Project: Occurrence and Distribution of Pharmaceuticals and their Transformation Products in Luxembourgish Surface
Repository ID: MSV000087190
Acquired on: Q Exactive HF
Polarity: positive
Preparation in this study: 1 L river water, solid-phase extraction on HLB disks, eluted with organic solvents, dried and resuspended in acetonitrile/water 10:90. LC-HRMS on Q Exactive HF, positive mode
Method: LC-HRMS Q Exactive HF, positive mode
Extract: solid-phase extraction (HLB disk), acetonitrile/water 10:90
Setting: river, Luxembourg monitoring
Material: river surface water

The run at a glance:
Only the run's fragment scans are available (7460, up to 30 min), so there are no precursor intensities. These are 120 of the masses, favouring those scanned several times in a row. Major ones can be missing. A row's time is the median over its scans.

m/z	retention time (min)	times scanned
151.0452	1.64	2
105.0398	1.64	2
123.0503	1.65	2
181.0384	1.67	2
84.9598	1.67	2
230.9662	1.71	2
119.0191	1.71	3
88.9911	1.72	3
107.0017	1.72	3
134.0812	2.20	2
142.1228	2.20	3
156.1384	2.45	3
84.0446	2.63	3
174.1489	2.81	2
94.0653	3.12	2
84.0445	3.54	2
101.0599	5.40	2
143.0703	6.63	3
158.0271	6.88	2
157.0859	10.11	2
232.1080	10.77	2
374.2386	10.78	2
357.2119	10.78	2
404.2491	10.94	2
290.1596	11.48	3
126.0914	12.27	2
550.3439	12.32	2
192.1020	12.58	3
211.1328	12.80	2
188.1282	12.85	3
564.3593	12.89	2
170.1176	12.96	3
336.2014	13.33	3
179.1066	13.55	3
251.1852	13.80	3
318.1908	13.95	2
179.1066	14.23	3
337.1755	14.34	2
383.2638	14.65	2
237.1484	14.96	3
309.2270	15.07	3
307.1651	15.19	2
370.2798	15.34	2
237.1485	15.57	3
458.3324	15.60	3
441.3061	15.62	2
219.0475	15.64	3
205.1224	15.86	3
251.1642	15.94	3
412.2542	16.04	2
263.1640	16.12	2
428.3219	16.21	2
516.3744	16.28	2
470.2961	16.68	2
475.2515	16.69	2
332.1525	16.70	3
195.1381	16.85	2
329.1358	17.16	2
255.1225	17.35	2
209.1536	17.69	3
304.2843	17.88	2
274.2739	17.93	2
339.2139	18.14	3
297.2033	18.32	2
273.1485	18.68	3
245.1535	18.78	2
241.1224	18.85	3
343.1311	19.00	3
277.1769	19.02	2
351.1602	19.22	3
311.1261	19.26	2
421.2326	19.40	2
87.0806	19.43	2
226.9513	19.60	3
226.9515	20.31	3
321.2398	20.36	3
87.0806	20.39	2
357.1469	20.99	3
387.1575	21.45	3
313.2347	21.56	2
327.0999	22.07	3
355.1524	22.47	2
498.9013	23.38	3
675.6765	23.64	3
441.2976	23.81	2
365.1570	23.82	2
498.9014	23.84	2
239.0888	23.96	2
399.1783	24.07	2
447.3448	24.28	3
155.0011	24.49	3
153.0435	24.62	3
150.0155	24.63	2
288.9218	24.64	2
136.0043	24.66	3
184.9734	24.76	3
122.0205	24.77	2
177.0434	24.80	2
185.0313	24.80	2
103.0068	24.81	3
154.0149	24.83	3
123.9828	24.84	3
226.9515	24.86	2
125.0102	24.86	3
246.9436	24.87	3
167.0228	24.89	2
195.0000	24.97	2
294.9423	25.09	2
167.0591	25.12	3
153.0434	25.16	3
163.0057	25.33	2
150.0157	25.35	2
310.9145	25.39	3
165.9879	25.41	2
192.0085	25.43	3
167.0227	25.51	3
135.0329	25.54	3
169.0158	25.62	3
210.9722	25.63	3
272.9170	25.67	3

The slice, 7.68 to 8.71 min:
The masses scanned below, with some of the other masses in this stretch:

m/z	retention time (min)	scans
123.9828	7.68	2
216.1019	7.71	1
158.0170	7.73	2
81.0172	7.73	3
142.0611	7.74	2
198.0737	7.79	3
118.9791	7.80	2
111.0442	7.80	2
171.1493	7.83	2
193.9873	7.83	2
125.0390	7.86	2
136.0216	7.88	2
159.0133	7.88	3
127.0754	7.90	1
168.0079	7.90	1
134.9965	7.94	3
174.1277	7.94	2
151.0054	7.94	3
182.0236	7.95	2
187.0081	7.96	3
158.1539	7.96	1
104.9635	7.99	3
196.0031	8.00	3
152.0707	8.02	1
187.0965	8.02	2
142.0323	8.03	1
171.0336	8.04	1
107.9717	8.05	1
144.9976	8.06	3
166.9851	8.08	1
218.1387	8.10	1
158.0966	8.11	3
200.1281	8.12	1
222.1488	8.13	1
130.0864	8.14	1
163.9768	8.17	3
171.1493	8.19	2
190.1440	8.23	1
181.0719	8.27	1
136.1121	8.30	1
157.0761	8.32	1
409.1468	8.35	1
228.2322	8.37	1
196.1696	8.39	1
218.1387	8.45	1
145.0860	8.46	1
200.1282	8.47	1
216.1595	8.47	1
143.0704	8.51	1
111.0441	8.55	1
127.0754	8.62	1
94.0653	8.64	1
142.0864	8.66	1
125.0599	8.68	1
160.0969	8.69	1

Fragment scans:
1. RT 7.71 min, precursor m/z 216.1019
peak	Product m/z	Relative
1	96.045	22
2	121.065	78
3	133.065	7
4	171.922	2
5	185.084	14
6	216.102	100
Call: Likely formula C13H13NO2 ([M+H]+, ion C13H14NO2+).
Fragment ions: m/z 216.102 C13H14NO2+ precursor; m/z 185.084 C12H11NO+•; m/z 133.065 C9H9O+ (loss of C4H5NO); m/z 121.065 C8H9O+ (loss of C5H5NO); m/z 96.045 C5H6NO+ (loss of C8H8O)

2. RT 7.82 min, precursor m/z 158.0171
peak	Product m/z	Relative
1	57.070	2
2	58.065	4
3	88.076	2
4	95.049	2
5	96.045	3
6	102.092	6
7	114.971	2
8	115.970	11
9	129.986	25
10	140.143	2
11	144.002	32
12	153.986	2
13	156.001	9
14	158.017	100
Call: Reads as metal adduct ion.

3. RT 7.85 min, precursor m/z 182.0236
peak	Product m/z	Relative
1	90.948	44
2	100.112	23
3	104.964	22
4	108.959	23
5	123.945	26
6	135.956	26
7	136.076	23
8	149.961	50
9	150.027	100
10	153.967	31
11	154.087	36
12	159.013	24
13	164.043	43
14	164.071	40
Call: Probably not a sample metabolite as such: iron adduct ion, FeC4H14O4+.

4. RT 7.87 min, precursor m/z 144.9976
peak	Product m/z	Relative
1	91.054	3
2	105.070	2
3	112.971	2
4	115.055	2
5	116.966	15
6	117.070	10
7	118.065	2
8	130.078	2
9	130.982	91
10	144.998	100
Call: Reads as inorganic or metal-containing ion.

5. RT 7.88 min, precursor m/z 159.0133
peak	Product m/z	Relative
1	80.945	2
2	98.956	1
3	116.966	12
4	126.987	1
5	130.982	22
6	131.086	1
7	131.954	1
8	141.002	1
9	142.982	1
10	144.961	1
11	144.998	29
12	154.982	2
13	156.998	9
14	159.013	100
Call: Precursor loses C2H4 to 130.982, C3H6 to 116.966.

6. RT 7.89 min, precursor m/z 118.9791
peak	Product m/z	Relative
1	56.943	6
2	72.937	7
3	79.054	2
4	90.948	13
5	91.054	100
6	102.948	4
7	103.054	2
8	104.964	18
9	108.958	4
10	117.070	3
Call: Precursor loses C2H4 to 90.948.

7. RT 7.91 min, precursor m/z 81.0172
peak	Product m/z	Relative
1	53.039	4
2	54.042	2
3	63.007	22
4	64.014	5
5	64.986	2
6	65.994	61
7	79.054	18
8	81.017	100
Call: Precursor loses H2O to 63.007.

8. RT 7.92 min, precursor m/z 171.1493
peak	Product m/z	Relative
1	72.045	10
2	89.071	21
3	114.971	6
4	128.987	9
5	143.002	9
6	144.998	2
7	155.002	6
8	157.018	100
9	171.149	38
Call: Tentative composition C9H19N2O+. Some main peaks are unassigned, so the spectrum may be mixed.

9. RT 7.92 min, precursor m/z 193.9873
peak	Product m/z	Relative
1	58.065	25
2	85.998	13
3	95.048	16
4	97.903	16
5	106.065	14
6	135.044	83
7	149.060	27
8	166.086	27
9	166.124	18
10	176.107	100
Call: No annotation.

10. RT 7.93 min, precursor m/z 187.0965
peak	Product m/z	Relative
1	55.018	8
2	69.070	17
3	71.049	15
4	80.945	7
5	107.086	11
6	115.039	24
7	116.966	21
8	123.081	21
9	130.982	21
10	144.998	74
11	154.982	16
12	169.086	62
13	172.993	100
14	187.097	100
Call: The ion is C9H15O4+. This ion alone may not settle the call.

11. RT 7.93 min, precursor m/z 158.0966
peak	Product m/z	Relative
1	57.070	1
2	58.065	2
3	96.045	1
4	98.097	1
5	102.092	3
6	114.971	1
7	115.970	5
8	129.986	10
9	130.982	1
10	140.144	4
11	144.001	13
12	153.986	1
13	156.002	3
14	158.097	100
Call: No confident match or formula.

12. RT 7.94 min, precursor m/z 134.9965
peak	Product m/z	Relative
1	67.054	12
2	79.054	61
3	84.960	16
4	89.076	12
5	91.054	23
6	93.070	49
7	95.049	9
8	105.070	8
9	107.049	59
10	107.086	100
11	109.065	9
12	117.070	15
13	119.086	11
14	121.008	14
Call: Not annotated.

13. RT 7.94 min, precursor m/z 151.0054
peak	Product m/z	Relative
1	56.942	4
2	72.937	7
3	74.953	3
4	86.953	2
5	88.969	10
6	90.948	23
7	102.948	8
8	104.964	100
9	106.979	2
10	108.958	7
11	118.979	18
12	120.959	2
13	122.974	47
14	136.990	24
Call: Reads as inorganic or metal-containing ion.

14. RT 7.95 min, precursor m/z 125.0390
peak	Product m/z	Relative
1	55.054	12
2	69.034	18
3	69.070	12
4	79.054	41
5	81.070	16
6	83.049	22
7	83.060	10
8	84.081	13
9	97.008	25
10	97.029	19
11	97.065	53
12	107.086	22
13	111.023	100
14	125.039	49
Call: Precursor loses C2H4 to 97.008.

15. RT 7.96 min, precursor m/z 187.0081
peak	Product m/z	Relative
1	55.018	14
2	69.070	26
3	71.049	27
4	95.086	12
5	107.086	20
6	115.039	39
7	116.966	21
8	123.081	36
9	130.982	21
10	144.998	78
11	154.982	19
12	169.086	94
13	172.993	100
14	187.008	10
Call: Precursor loses CH4O to 154.982, C2H2O to 144.998. By mass alone: 115.039 C5H7O3+, 55.018 C3H3O+.

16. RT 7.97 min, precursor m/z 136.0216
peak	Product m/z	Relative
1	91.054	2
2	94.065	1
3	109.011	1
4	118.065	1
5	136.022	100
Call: Tentative composition C7H6NS+.

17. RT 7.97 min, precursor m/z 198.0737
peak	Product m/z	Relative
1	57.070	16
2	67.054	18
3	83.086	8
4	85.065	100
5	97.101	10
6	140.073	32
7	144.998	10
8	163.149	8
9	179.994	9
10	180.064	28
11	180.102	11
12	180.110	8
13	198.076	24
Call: Tentative composition C7H13NNaO4+.
Fragment ions: m/z 198.076 C7H13NNaO4+ precursor; m/z 180.064 C7H11NNaO3+ (loss of H2O); m/z 85.065 C5H9O+ (loss of C2H4NNaO3); m/z 83.086 C6H11+ (loss of CH2NNaO4); m/z 67.054 C5H7+ (loss of C2H6NNaO4); m/z 57.070 C4H9+ (loss of C3H4NNaO4)

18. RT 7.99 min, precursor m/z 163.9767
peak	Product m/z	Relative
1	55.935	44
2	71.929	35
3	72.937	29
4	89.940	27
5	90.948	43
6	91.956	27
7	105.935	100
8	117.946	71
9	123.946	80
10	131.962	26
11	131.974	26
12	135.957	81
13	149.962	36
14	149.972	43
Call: Reads as inorganic or metal-containing ion.

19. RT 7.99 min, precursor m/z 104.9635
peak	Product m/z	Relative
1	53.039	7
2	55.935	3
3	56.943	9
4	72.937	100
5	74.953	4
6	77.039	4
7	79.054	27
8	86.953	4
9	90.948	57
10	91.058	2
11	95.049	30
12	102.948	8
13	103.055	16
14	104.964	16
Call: Probably not a sample metabolite as such: iron adduct ion, FeCH5O2+.

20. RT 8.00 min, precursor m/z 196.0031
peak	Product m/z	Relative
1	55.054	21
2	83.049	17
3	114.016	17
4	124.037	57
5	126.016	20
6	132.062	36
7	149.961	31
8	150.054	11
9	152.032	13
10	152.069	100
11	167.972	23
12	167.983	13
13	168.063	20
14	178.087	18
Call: Probably not a sample metabolite as such: iron adduct ion, FeC4H12O5+. This scan alone may not settle the call.

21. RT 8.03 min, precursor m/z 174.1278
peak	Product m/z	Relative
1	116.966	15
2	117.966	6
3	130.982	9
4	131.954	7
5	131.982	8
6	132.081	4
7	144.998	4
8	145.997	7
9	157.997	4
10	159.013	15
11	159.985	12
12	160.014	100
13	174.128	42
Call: Tentative composition C12H16N+. This ion alone may not settle the call. Some main peaks are unassigned, so the spectrum may be mixed.

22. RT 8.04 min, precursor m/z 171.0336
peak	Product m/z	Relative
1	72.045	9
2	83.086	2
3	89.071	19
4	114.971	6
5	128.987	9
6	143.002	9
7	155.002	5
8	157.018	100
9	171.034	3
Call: Probably not a sample metabolite as such: calcium adduct ion, CaC7H10NNa+.

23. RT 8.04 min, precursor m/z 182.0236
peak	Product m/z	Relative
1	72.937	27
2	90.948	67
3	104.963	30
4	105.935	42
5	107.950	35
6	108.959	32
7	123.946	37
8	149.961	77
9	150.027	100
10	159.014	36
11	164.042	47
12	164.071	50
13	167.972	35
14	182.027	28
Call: Probably not a sample metabolite as such: iron adduct ion, FeC4H14O4+.

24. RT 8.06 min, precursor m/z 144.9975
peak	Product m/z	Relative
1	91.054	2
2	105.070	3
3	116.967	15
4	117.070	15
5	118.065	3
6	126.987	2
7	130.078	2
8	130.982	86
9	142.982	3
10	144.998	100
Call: Reads as inorganic or metal-containing ion.

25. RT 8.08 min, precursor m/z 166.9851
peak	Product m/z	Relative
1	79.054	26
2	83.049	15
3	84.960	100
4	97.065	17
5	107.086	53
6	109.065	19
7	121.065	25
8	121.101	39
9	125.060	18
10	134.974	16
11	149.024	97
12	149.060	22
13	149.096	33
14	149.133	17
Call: Unassigned.

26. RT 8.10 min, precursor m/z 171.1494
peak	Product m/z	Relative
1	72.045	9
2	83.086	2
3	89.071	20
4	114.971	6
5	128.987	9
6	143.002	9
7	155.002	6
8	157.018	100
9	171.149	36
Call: Tentative composition C9H19N2O+. Some main peaks are unassigned, so the spectrum may be mixed.

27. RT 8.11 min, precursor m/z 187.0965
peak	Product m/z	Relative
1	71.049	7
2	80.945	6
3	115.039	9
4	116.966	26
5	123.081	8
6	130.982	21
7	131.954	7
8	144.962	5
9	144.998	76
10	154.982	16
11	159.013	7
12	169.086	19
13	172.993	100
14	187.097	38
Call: Tentative composition C9H15O4+. This ion alone may not settle the call. Some main peaks are unassigned, so the spectrum may be mixed.

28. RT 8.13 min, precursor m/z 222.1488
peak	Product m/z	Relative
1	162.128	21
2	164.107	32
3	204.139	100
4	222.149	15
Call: The ion is C13H20NO2+.
Fragment ions: m/z 222.149 C13H20NO2+ precursor; m/z 204.139 C13H18NO+ (loss of H2O); m/z 164.107 C10H14NO+ (loss of C3H6O); m/z 162.128 C11H16N+ (loss of C2H4O2)

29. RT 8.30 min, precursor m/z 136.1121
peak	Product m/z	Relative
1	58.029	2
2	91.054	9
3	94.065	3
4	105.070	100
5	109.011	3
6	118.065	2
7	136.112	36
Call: The ion is C9H14N+.
Fragment ions: m/z 136.112 C9H14N+ precursor; m/z 105.070 C8H9+ (loss of CH5N); m/z 91.054 C7H7+ (loss of C2H7N)

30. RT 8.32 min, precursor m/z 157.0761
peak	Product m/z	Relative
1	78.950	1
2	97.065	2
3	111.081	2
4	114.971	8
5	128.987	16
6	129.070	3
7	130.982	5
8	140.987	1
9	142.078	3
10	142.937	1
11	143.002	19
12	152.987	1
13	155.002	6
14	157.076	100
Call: By mass alone: 129.070 C10H9+.

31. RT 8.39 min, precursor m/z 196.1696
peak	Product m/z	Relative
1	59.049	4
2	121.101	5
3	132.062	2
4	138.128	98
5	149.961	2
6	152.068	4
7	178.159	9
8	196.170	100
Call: The ion is C12H22NO+.
Fragment ions: m/z 196.170 C12H22NO+ precursor; m/z 178.159 C12H20N+ (loss of H2O); m/z 138.128 C9H16N+ (loss of C3H6O); m/z 121.101 C9H13+ (loss of C3H9NO)

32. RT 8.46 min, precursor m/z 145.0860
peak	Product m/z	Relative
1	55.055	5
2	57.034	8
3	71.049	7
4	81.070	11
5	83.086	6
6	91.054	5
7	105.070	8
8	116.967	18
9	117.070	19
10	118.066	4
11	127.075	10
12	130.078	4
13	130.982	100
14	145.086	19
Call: Precursor loses H2O to 127.075, CH2O2 + H2O to 81.070. By mass alone: 83.086 C6H11+, 81.070 C6H9+, 71.049 C4H7O+, 57.034 C3H5O+, 55.055 C4H7+.

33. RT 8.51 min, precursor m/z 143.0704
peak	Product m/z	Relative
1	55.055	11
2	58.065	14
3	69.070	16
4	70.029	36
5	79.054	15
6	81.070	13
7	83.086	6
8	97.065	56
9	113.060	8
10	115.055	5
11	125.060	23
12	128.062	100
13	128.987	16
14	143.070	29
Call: The ion is C7H11O3+.

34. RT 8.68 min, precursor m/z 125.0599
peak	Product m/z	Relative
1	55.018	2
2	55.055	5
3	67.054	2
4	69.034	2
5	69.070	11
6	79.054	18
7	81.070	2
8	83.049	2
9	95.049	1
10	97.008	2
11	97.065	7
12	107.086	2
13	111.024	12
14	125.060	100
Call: The ion is C7H9O2+.
Fragment ions: m/z 125.060 C7H9O2+ precursor; m/z 97.065 C6H9O+ (loss of CO); m/z 95.049 C6H7O+ (loss of CH2O); m/z 83.049 C5H7O+ (loss of C2H2O); m/z 81.070 C6H9+ (loss of CO2); m/z 79.054 C6H7+ (loss of CH2O2); m/z 69.070 C5H9+ (loss of C2O2); m/z 69.034 C4H5O+ (loss of C3H4O); m/z 67.054 C5H7+ (loss of C2H2O2); m/z 55.055 C4H7+ (loss of C3H2O2); m/z 55.018 C3H3O+ (loss of C4H6O)

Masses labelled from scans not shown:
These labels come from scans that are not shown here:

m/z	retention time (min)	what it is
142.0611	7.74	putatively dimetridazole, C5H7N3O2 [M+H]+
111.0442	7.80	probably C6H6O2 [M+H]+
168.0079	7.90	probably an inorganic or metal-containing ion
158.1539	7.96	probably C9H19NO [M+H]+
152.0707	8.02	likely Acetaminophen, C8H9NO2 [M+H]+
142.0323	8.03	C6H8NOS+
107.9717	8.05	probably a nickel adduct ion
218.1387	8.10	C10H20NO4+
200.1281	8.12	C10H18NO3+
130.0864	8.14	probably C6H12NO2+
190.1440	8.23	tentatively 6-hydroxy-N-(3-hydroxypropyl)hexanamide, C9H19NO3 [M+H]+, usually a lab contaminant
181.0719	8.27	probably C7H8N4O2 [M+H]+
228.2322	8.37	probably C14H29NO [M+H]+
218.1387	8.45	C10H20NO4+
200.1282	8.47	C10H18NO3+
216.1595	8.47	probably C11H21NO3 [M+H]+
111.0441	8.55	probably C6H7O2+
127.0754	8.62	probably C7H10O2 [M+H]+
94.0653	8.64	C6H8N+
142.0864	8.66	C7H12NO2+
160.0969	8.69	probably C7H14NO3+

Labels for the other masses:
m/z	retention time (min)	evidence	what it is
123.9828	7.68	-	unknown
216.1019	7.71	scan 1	probably C13H13NO2 [M+H]+
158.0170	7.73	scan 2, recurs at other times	probably a metal adduct ion (perhaps background, or a peak's tail)
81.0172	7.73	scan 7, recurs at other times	unknown (perhaps background, or a peak's tail)
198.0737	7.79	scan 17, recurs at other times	tentatively C7H13NNaO4+ (perhaps background, or a peak's tail)
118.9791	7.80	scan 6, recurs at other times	unknown (perhaps background, or a peak's tail)
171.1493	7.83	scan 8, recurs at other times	tentatively C9H19N2O+ (the spectrum may be mixed) (perhaps background, or a peak's tail)
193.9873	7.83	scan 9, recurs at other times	unknown (perhaps background, or a peak's tail)
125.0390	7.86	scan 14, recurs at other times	unknown (perhaps background, or a peak's tail)
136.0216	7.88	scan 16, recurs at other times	tentatively C7H6NS+ (perhaps background, or a peak's tail)
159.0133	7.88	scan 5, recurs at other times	unknown (perhaps background, or a peak's tail)
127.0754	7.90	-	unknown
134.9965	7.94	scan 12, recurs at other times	unknown (perhaps background, or a peak's tail)
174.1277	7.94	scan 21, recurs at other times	tentatively C12H16N+ (the spectrum may be mixed) (perhaps background, or a peak's tail)
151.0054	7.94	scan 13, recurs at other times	probably an inorganic or metal-containing ion (perhaps background, or a peak's tail)
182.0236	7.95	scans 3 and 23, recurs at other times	probably an iron adduct ion (perhaps background, or a peak's tail)
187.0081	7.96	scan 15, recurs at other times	unknown (perhaps background, or a peak's tail)
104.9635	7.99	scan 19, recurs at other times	probably an iron adduct ion (perhaps background, or a peak's tail)
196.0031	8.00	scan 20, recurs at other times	probably an iron adduct ion (perhaps background, or a peak's tail)
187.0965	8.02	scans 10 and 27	probably C9H15O4+
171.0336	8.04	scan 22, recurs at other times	probably a calcium adduct ion (perhaps background, or a peak's tail)
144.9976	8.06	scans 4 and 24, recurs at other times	probably an inorganic or metal-containing ion (perhaps background, or a peak's tail)
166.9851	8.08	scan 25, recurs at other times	unknown (perhaps background, or a peak's tail)
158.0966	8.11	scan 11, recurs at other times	unknown (perhaps background, or a peak's tail)
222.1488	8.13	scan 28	C13H20NO2+
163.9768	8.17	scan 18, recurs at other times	probably an inorganic or metal-containing ion (perhaps background, or a peak's tail)
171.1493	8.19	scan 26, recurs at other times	tentatively C9H19N2O+ (the spectrum may be mixed) (perhaps background, or a peak's tail)
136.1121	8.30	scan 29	C9H14N+
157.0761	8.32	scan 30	unknown
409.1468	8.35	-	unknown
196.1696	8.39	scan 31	C12H22NO+
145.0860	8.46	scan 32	unknown
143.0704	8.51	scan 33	probably C7H11O3+
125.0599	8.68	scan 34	C7H9O2+